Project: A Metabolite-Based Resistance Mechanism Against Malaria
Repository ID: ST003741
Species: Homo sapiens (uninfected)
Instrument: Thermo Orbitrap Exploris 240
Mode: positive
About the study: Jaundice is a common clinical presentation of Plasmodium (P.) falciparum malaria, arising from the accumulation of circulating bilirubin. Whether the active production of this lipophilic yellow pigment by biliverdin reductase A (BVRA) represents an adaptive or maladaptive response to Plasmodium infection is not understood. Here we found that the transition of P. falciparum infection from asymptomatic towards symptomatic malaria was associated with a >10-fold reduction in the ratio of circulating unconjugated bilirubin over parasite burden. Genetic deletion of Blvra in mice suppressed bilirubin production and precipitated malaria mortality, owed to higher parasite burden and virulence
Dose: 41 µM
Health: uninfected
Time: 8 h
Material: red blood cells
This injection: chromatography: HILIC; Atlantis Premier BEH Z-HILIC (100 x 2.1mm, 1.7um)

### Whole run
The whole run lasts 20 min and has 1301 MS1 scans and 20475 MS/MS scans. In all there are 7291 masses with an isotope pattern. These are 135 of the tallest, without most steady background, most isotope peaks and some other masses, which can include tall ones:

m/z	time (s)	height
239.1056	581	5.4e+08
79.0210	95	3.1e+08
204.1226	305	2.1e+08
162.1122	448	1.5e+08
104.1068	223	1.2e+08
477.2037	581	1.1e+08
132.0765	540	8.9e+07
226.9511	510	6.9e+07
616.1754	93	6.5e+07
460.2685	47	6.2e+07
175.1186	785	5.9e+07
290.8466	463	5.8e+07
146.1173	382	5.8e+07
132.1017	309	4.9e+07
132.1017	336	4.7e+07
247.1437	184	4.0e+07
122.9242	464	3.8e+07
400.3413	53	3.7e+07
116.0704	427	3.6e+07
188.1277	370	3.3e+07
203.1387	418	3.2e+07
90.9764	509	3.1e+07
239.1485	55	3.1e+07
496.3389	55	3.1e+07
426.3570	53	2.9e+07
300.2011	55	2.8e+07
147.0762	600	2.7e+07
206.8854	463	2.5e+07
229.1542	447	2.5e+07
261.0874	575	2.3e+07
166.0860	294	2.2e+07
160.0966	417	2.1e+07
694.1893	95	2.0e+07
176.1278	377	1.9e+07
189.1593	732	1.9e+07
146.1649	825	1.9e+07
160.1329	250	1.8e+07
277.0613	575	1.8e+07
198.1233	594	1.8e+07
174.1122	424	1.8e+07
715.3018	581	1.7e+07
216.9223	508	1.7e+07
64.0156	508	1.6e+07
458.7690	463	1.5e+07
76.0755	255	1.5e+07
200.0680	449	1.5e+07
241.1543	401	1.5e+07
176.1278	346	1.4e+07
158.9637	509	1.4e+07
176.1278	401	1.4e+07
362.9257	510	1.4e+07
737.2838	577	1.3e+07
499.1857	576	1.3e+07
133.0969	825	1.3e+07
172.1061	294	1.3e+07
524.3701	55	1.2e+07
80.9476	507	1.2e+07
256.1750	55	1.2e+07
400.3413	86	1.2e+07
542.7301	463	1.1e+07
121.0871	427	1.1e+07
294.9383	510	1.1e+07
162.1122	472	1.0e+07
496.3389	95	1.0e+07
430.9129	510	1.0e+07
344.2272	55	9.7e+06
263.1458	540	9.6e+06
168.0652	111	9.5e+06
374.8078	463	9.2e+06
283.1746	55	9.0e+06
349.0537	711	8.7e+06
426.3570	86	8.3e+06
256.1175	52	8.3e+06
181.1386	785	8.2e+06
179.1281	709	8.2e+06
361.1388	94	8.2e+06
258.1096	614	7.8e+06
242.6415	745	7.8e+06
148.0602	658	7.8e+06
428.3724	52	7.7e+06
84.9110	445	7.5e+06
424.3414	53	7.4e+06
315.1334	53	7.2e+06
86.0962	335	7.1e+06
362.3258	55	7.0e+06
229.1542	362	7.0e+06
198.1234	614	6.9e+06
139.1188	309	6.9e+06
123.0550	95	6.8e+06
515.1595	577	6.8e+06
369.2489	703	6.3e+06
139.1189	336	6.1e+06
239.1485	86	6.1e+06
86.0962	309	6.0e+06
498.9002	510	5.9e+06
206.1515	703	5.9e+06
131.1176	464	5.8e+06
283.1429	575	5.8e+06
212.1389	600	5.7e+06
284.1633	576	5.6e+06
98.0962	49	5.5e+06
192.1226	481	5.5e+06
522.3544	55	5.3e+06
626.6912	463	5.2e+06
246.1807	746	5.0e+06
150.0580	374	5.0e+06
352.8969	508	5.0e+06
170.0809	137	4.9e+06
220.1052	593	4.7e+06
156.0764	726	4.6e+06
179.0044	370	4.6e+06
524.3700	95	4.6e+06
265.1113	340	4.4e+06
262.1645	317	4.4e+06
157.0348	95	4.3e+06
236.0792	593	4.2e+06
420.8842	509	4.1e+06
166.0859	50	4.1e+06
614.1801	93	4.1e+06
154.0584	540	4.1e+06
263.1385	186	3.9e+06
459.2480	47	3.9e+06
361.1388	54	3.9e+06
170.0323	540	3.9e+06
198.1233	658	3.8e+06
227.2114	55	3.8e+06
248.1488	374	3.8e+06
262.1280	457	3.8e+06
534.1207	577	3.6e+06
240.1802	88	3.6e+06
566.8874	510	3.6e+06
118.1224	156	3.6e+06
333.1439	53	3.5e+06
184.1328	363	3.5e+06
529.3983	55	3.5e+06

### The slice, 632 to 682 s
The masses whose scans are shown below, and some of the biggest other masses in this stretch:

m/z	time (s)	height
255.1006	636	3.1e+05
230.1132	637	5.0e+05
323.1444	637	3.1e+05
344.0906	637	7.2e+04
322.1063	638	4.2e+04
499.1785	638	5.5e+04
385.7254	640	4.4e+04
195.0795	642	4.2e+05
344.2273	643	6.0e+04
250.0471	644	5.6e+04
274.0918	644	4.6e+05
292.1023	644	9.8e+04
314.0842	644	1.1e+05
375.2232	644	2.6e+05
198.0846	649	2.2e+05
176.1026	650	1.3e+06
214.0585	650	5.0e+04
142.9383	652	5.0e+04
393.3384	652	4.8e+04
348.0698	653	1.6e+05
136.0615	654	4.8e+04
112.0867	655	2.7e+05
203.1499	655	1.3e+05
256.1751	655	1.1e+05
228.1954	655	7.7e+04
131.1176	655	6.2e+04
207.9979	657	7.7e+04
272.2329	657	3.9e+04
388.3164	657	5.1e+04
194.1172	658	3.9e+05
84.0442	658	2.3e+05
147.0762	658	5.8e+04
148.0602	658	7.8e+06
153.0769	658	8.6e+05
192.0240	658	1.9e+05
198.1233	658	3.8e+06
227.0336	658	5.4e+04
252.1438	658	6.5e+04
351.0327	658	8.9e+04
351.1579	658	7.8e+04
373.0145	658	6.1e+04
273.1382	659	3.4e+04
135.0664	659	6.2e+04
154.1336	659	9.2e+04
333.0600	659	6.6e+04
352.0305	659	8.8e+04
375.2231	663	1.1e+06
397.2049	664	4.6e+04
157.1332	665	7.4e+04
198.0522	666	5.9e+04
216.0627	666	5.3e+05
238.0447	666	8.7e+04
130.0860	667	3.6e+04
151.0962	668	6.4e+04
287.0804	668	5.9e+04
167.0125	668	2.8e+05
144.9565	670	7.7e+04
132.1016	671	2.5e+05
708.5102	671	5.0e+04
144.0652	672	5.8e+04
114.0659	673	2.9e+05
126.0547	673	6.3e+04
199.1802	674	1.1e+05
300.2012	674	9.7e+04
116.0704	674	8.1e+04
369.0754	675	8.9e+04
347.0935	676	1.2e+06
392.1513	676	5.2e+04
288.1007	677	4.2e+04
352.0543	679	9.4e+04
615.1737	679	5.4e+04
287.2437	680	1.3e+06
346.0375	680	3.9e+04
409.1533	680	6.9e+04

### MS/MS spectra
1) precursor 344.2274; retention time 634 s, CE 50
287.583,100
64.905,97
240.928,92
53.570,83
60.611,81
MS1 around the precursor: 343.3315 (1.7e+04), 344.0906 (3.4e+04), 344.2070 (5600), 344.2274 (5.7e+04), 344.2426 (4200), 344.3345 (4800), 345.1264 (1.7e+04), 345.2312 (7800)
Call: Tentative composition C14H34NO8+. This scan alone may not settle the call. Some main peaks are unassigned, so the spectrum may be mixed.

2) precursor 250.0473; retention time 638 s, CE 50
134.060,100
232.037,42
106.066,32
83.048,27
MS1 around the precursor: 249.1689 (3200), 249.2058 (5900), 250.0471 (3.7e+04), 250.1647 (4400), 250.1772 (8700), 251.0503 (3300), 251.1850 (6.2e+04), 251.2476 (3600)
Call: Tentatively Pyridoxine phosphate, Cc1ncc(COP(=O)(O)O)c(CO)c1O (C8H12NO6P, [M+H]+). Estimated probability 0.51.
Chance of each structure for C8H12NO6P [M+H]+:
  Pyridoxine phosphate, Cc1ncc(COP(=O)(O)O)c(CO)c1O, p=51%
  O=Cc1ccc(CO)n1CCOP(=O)(O)O, p=4%
  none of these, p=45%
Annotated peaks:
  m/z 232.037 C8H11NO5P+
  m/z 134.060 C8H8NO+
  m/z 106.066 C7H8N+

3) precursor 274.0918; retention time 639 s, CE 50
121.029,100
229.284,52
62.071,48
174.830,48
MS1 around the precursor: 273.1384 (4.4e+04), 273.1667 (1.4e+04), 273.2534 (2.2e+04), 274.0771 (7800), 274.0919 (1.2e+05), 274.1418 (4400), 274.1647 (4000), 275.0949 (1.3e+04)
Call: Ion formula C11H16NO7+; adduct and structure open. This scan alone may not settle the call. Some main peaks are unassigned, so the spectrum may be mixed.

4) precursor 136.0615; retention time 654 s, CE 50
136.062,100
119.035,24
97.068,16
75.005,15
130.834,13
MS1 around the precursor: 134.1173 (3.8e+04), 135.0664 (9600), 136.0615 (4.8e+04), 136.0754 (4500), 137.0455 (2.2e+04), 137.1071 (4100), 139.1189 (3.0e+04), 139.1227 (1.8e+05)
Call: Ion formula C5H6N5+; adduct and structure open. May be an in-source fragment.

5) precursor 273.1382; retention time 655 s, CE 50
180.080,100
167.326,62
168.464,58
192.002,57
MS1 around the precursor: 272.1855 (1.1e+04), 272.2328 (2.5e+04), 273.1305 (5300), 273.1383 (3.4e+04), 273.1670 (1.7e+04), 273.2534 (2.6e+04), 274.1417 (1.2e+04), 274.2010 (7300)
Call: Ion formula C19H17N2+; adduct and structure open. This scan alone may not settle the call. Some main peaks are unassigned, so the spectrum may be mixed. The spectrum may be mixed.

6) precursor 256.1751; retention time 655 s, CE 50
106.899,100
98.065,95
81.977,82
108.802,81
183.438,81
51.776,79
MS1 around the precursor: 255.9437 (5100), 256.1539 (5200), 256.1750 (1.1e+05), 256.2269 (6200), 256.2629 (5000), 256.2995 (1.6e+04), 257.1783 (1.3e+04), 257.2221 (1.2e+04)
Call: Ion formula C10H26NO6+; adduct and structure open. Another ion of the same compound would help confirm this. Some main peaks are unassigned, so the spectrum may be mixed.

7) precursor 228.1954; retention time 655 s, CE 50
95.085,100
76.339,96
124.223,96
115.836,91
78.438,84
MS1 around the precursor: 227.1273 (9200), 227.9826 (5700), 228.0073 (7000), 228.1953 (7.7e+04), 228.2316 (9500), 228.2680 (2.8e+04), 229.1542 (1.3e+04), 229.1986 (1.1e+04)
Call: Ion formula C13H26NO2+; adduct and structure open. This scan alone may not settle the call. Some main peaks are unassigned, so the spectrum may be mixed.

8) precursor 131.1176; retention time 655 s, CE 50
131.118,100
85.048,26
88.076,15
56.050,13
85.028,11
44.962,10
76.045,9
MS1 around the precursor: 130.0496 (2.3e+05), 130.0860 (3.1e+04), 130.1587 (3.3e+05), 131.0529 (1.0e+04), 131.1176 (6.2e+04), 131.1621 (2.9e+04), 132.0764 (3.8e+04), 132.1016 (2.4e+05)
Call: C6H15N2O+; most likely C6H14N2O as [M+H]+. No structure assigned.

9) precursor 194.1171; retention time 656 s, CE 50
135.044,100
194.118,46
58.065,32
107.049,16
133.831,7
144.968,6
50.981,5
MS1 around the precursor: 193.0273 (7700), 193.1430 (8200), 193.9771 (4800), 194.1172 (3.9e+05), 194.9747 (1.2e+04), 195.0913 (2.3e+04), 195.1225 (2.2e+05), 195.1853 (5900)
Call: Losses from the precursor: C3H9N to 135.044.

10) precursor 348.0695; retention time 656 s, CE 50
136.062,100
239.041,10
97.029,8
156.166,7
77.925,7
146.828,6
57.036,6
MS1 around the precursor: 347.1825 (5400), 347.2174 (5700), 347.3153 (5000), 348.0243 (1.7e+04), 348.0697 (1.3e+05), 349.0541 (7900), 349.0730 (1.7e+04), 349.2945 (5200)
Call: Tentatively adenosine 5'-monophosphate, Nc1ncnc2c1ncn2C1OC(COP(=O)(O)O)C(O)C1O or a related isomer (C10H14N5O7P, [M+H]+). Estimated probability 0.69.
Chance of each structure for C10H14N5O7P [M+H]+:
  adenosine 5'-monophosphate, Nc1ncnc2c1ncn2C1OC(COP(=O)(O)O)C(O)C1O, p=37%
  2'-Adenylic acid, Nc1ncnc2c1ncn2C1OC(CO)C(O)C1OP(=O)(O)O, p=11%
  3'-AMP, Nc1ncnc2c1ncn2C1OC(CO)C(OP(=O)(O)O)C1O, p=5%
  N=c1ncn(C2OC(COP(=O)(O)O)C(O)C2O)c2nc[nH]c12, p=3%
  none of these, p=44%
Annotated peaks:
  m/z 136.062 C5H6N5+
  m/z 97.029 C5H5O2+

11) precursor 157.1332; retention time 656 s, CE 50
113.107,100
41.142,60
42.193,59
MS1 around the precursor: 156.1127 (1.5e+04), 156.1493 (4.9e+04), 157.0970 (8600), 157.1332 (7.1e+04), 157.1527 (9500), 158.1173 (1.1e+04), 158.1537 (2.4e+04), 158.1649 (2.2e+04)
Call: Ion formula C8H17N2O+; adduct and structure open. This scan alone may not settle the call. Some main peaks are unassigned, so the spectrum may be mixed.

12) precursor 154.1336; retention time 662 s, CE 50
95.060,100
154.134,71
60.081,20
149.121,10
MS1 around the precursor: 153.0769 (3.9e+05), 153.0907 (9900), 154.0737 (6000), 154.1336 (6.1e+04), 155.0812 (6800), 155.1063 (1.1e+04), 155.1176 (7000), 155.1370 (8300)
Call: Ion formula C8H16N3+; adduct and structure open. May be an in-source fragment. Estimated probability 0.99.
Annotated peaks:
  m/z 154.134 C8H16N3+ (precursor)
  m/z 95.060 C5H7N2+
  m/z 60.081 C3H10N+

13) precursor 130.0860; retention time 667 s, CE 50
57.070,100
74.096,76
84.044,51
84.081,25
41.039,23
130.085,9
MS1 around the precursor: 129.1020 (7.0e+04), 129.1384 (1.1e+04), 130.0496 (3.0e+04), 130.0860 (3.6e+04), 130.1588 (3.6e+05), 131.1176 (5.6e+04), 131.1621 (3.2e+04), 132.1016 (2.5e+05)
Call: C6H12NO2+; most likely C6H11NO2 as [M+H]+. No structure assigned. Estimated probability 0.94.
Chance of each structure for C6H11NO2 [M+H]+:
  Pipecolic acid, O=C(O)C1CCCCN1, p=21%
  2-imino-4-methylpentanoic acid, CC(C)CC(=N)C(=O)O, p=3%
  none of these, p=76%
Annotated peaks:
  m/z 130.085 C6H12NO2+ (precursor)
  m/z 84.081 C5H10N+
  m/z 84.044 C4H6NO+
  m/z 74.096 C4H12N+
  m/z 57.070 C4H9+
  m/z 41.039 C3H5+

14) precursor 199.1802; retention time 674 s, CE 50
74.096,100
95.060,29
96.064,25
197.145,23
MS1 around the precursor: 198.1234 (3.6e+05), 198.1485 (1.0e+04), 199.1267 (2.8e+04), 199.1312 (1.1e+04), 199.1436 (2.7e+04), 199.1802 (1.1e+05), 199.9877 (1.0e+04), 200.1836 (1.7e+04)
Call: Tentative composition C11H23N2O+. Estimated probability 0.83.
Chance of each structure for C11H22N2O [M+H]+:
  1-butyl-3-cyclohexylurea, CCCCNC(=O)NC1CCCCC1, p=15%
  none of these, p=85%
Annotated peaks:
  m/z 95.060 C5H7N2+
  m/z 74.096 C4H12N+

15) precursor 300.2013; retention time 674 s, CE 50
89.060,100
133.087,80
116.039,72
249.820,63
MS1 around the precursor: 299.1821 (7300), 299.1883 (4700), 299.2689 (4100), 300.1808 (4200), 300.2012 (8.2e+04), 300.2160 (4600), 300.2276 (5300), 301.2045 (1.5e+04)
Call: Tentatively Hexaethylene glycol, OCCOCCOCCOCCOCCOCCO or a related isomer (C12H26O7, [M+NH4]+).

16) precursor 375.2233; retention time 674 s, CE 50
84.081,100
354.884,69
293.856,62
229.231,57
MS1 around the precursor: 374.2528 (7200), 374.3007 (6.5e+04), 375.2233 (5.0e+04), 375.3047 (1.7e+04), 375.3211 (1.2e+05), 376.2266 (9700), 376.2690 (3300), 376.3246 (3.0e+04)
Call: Ion formula C16H31N4O6+; adduct and structure open. This scan alone may not settle the call. Some main peaks are unassigned, so the spectrum may be mixed. The spectrum may be mixed.

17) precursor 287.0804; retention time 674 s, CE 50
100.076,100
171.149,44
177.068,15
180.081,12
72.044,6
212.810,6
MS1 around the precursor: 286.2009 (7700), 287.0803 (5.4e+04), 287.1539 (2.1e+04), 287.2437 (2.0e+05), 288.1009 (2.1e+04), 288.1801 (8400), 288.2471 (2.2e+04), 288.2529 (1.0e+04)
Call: Tentative composition C9H21O6P2+. This scan alone may not settle the call. Some main peaks are unassigned, so the spectrum may be mixed. The spectrum may be mixed.

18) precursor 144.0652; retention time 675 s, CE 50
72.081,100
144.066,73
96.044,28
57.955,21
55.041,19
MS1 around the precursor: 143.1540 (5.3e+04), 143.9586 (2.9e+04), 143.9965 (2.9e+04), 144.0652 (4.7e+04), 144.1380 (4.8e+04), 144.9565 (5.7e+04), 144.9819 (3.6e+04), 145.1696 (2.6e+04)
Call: C6H10NO3+; most likely C6H9NO3 as [M+H]+. No structure assigned. Estimated probability 0.86. The spectrum may be mixed.
Chance of each structure for C6H9NO3 [M+H]+:
  Trimethadione, CN1C(=O)OC(C)(C)C1=O, p=48%
  3-amino-3,4-dimethyloxolane-2,5-dione, CC1C(=O)OC(=O)C1(C)N, p=3%
  none of these, p=49%
Annotated peaks:
  m/z 144.066 C6H10NO3+ (precursor)
  m/z 96.044 C5H6NO+
  m/z 72.081 C4H10N+

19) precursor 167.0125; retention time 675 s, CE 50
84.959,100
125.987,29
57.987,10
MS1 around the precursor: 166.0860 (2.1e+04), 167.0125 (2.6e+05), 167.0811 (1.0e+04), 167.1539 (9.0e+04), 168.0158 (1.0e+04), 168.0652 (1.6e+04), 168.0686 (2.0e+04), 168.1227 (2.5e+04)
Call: Likely calcium adduct ion: CaC5H7N2O2+. This scan alone may not settle the call. Estimated probability 0.87.

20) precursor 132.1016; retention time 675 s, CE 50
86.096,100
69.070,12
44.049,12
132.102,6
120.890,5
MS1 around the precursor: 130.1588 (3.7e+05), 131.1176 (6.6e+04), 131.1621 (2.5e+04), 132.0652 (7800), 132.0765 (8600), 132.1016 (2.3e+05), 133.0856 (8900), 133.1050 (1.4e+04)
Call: Likely Leucine, CC(C)CC(N)C(=O)O or a close isomer (C6H13NO2, [M+H]+). Estimated probability 0.82. Likely class: Carboxylic acids and derivatives.
Annotated peaks:
  m/z 132.102 C6H14NO2+ (precursor)
  m/z 86.096 C5H12N+
  m/z 69.070 C5H9+
  m/z 44.049 C2H6N+

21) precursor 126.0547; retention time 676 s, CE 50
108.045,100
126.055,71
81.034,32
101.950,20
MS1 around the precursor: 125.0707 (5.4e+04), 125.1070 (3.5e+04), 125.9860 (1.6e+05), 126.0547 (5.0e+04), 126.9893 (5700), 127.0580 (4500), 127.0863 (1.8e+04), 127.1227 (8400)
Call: C6H8NO2+; most likely C6H7NO2 as [M+H]+. No structure assigned. Estimated probability 0.78. The spectrum may be mixed.
Annotated peaks:
  m/z 126.055 C6H8NO2+ (precursor)
  m/z 108.045 C6H6NO+
  m/z 81.034 C5H5O+

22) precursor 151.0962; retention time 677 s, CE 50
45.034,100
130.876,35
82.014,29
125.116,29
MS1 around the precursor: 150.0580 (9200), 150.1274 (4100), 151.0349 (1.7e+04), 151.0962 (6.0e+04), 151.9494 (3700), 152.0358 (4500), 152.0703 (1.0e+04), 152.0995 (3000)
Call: C6H15O4+; most likely C6H14O4 as [M+H]+. No structure assigned. Estimated probability 0.76.
Chance of each structure for C6H14O4 [M+H]+:
  Triethylene glycol, OCCOCCOCCO, p=35%
  2,4-dimethoxybutane-1,3-diol, COCC(O)C(CO)OC, p=3%
  none of these, p=62%
Annotated peaks:
  m/z 45.034 C2H5O+

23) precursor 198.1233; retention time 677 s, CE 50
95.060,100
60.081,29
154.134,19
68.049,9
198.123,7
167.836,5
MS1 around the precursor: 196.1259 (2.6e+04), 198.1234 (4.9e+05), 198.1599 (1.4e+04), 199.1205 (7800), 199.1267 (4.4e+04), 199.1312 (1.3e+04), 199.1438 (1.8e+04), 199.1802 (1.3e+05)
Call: Likely Hercynine, C[N+](C)(C)C(Cc1cnc[nH]1)C(=O)[O-] (C9H15N3O2, [M+H]+). Estimated probability 0.71. Likely class: Carboxylic acids and derivatives.
Chance of each structure for C9H15N3O2 [M+H]+:
  Hercynine, C[N+](C)(C)C(Cc1cnc[nH]1)C(=O)[O-], p=71%
  none of these, p=29%
Annotated peaks:
  m/z 198.123 C9H16N3O2+ (precursor)
  m/z 154.134 C8H16N3+
  m/z 95.060 C5H7N2+
  m/z 68.049 C4H6N+
  m/z 60.081 C3H10N+ protonated trimethylamine

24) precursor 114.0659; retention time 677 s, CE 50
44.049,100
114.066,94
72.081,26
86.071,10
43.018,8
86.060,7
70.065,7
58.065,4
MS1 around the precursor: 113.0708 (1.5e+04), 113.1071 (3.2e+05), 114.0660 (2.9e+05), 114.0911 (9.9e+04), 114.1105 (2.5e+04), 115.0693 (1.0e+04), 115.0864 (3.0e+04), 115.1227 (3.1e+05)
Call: Likely Creatinine, CN1CC(=O)NC1=N (C4H7N3O, [M+H]+). Estimated probability 0.87. Likely class: Carboxylic acids and derivatives.
Chance of each structure for C4H7N3O [M+H]+:
  Creatinine, CN1CC(=O)NC1=N, p=87%
  none of these, p=13%
Annotated peaks:
  m/z 114.066 C4H8N3O+ (precursor)
  m/z 86.071 C3H8N3+
  m/z 58.065 C3H8N+
  m/z 44.049 C2H6N+
  m/z 43.018 C2H3O+

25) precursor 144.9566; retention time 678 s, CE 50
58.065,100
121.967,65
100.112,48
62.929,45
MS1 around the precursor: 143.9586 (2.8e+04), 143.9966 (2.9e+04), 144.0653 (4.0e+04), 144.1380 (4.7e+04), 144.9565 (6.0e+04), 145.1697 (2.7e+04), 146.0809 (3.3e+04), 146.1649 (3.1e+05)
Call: Likely inorganic or metal-containing ion. Estimated probability 0.80. The spectrum may be mixed.

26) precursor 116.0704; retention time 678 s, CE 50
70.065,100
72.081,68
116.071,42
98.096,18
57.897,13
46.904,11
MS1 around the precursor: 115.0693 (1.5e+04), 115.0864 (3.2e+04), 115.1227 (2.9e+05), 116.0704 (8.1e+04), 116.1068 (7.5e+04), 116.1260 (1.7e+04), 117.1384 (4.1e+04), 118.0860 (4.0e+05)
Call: C5H10NO2+; most likely C5H9NO2 as [M+H]+. No structure assigned. Estimated probability 0.87. The spectrum may be mixed.
Chance of each structure for C5H9NO2 [M+H]+:
  3-amino-5-methyloxolan-2-one, CC1CC(N)C(=O)O1, p=10%
  3-amino-4,4-dimethyloxetan-2-one, CC1(C)OC(=O)C1N, p=4%
  none of these, p=86%
Annotated peaks:
  m/z 116.071 C5H10NO2+ (precursor)
  m/z 72.081 C4H10N+
  m/z 70.065 C4H8N+

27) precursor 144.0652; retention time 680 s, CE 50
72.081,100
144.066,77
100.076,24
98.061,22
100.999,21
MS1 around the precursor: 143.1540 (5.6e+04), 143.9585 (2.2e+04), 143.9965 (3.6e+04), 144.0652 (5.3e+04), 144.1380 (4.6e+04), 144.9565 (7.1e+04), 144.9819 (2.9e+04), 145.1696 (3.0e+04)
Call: C6H10NO3+; most likely C6H9NO3 as [M+H]+. No structure assigned. Estimated probability 0.88. The spectrum may be mixed.
Chance of each structure for C6H9NO3 [M+H]+:
  Trimethadione, CN1C(=O)OC(C)(C)C1=O, p=48%
  none of these, p=52%
Annotated peaks:
  m/z 144.066 C6H10NO3+ (precursor)
  m/z 100.076 C5H10NO+
  m/z 98.061 C5H8NO+
  m/z 72.081 C4H10N+

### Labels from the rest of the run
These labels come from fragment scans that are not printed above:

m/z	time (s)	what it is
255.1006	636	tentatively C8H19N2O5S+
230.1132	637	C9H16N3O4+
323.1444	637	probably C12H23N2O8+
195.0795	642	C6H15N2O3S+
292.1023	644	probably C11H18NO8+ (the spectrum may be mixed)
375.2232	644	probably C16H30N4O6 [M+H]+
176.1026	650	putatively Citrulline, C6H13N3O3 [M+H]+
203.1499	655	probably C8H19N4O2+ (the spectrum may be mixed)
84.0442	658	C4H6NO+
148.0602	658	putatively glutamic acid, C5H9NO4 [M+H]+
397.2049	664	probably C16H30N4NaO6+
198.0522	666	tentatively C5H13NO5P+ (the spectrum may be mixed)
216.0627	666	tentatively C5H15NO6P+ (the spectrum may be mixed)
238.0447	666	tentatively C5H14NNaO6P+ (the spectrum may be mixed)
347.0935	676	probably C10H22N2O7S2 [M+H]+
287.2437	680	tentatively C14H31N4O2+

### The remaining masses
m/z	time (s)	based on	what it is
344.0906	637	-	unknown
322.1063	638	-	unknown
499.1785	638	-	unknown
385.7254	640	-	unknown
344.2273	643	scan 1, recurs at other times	tentatively C14H34NO8+ (the spectrum may be mixed) (perhaps background, or a peak's tail)
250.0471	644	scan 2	tentatively Pyridoxine phosphate, C8H12NO6P [M+H]+
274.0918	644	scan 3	probably C11H16NO7+ (the spectrum may be mixed)
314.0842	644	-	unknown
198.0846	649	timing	probably [M+Na]+ of the molecule that gives 176.1026 (putatively Citrulline)
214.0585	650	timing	probably [M+K]+ of the molecule that gives 176.1026 (putatively Citrulline)
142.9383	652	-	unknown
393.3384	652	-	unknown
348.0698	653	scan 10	tentatively adenosine 5'-monophosphate or an isomer, C10H14N5O7P [M+H]+
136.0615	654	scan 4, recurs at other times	probably C5H6N5+ (perhaps background, or a peak's tail)
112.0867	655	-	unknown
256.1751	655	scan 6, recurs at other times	probably C10H26NO6+ (the spectrum may be mixed) (perhaps background, or a peak's tail)
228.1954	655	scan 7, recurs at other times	probably C13H26NO2+ (the spectrum may be mixed) (perhaps background, or a peak's tail)
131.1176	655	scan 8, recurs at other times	probably C6H14N2O [M+H]+ (perhaps background, or a peak's tail)
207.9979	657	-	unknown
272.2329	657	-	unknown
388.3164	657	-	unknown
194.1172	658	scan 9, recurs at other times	unknown (perhaps background, or a peak's tail)
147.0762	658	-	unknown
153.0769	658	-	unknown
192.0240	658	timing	probably [M+2Na-H]+ of the molecule that gives 148.0602 (putatively glutamic acid)
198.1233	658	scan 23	likely Hercynine, C9H15N3O2 [M+H]+
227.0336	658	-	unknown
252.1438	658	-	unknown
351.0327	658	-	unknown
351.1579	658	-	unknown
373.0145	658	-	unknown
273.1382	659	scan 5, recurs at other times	probably C19H17N2+ (the spectrum may be mixed) (perhaps background, or a peak's tail)
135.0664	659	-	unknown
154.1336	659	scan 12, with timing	C8H16N3+, probably an in-source fragment of the molecule that gives 198.1233 (likely Hercynine)
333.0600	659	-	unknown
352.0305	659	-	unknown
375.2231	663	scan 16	probably C16H31N4O6+ (the spectrum may be mixed)
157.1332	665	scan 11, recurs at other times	probably C8H17N2O+ (the spectrum may be mixed) (perhaps background, or a peak's tail)
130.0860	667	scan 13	probably C6H11NO2 [M+H]+
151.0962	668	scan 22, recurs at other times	probably C6H14O4 [M+H]+ (perhaps background, or a peak's tail)
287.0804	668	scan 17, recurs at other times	tentatively C9H21O6P2+ (the spectrum may be mixed) (perhaps background, or a peak's tail)
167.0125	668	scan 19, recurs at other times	probably a calcium adduct ion (perhaps background, or a peak's tail)
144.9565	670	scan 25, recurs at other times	probably an inorganic or metal-containing ion (perhaps background, or a peak's tail)
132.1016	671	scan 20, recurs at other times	likely Leucine or an isomer, C6H13NO2 [M+H]+ (perhaps background, or a peak's tail)
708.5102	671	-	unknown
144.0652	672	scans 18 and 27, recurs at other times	probably C6H9NO3 [M+H]+ (the spectrum may be mixed) (perhaps background, or a peak's tail)
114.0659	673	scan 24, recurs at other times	likely Creatinine, C4H7N3O [M+H]+ (perhaps background, or a peak's tail)
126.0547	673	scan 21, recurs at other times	probably C6H7NO2 [M+H]+ (the spectrum may be mixed) (perhaps background, or a peak's tail)
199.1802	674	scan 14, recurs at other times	tentatively C11H23N2O+ (perhaps background, or a peak's tail)
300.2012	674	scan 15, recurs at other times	tentatively Hexaethylene glycol or an isomer, C12H26O7 [M+NH4]+, usually a lab contaminant (perhaps background, or a peak's tail)
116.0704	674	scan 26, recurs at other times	probably C5H9NO2 [M+H]+ (the spectrum may be mixed) (perhaps background, or a peak's tail)
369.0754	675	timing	probably [M+Na]+ of the molecule that gives 347.0935 (C10H22N2O7S2)
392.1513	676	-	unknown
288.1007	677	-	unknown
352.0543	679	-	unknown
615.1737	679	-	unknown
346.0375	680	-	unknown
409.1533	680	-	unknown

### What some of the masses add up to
- At 650 s, 3 masses probably come from one molecule, putatively Citrulline (C6H13N3O3): 176.1026 [M+H]+, 198.0846 [M+Na]+ and 214.0585 [M+K]+.
- At 658 s, 2 masses probably come from one molecule, likely Hercynine (C9H15N3O2): 198.1233 [M+H]+ and 154.1336 fragment.
- At 658 s, 2 masses probably come from one molecule, putatively glutamic acid (C5H9NO4): 148.0602 [M+H]+ and 192.0240 [M+2Na-H]+.
- At 676 s, 2 masses probably come from one molecule, C10H22N2O7S2: 347.0935 [M+H]+ and 369.0754 [M+Na]+.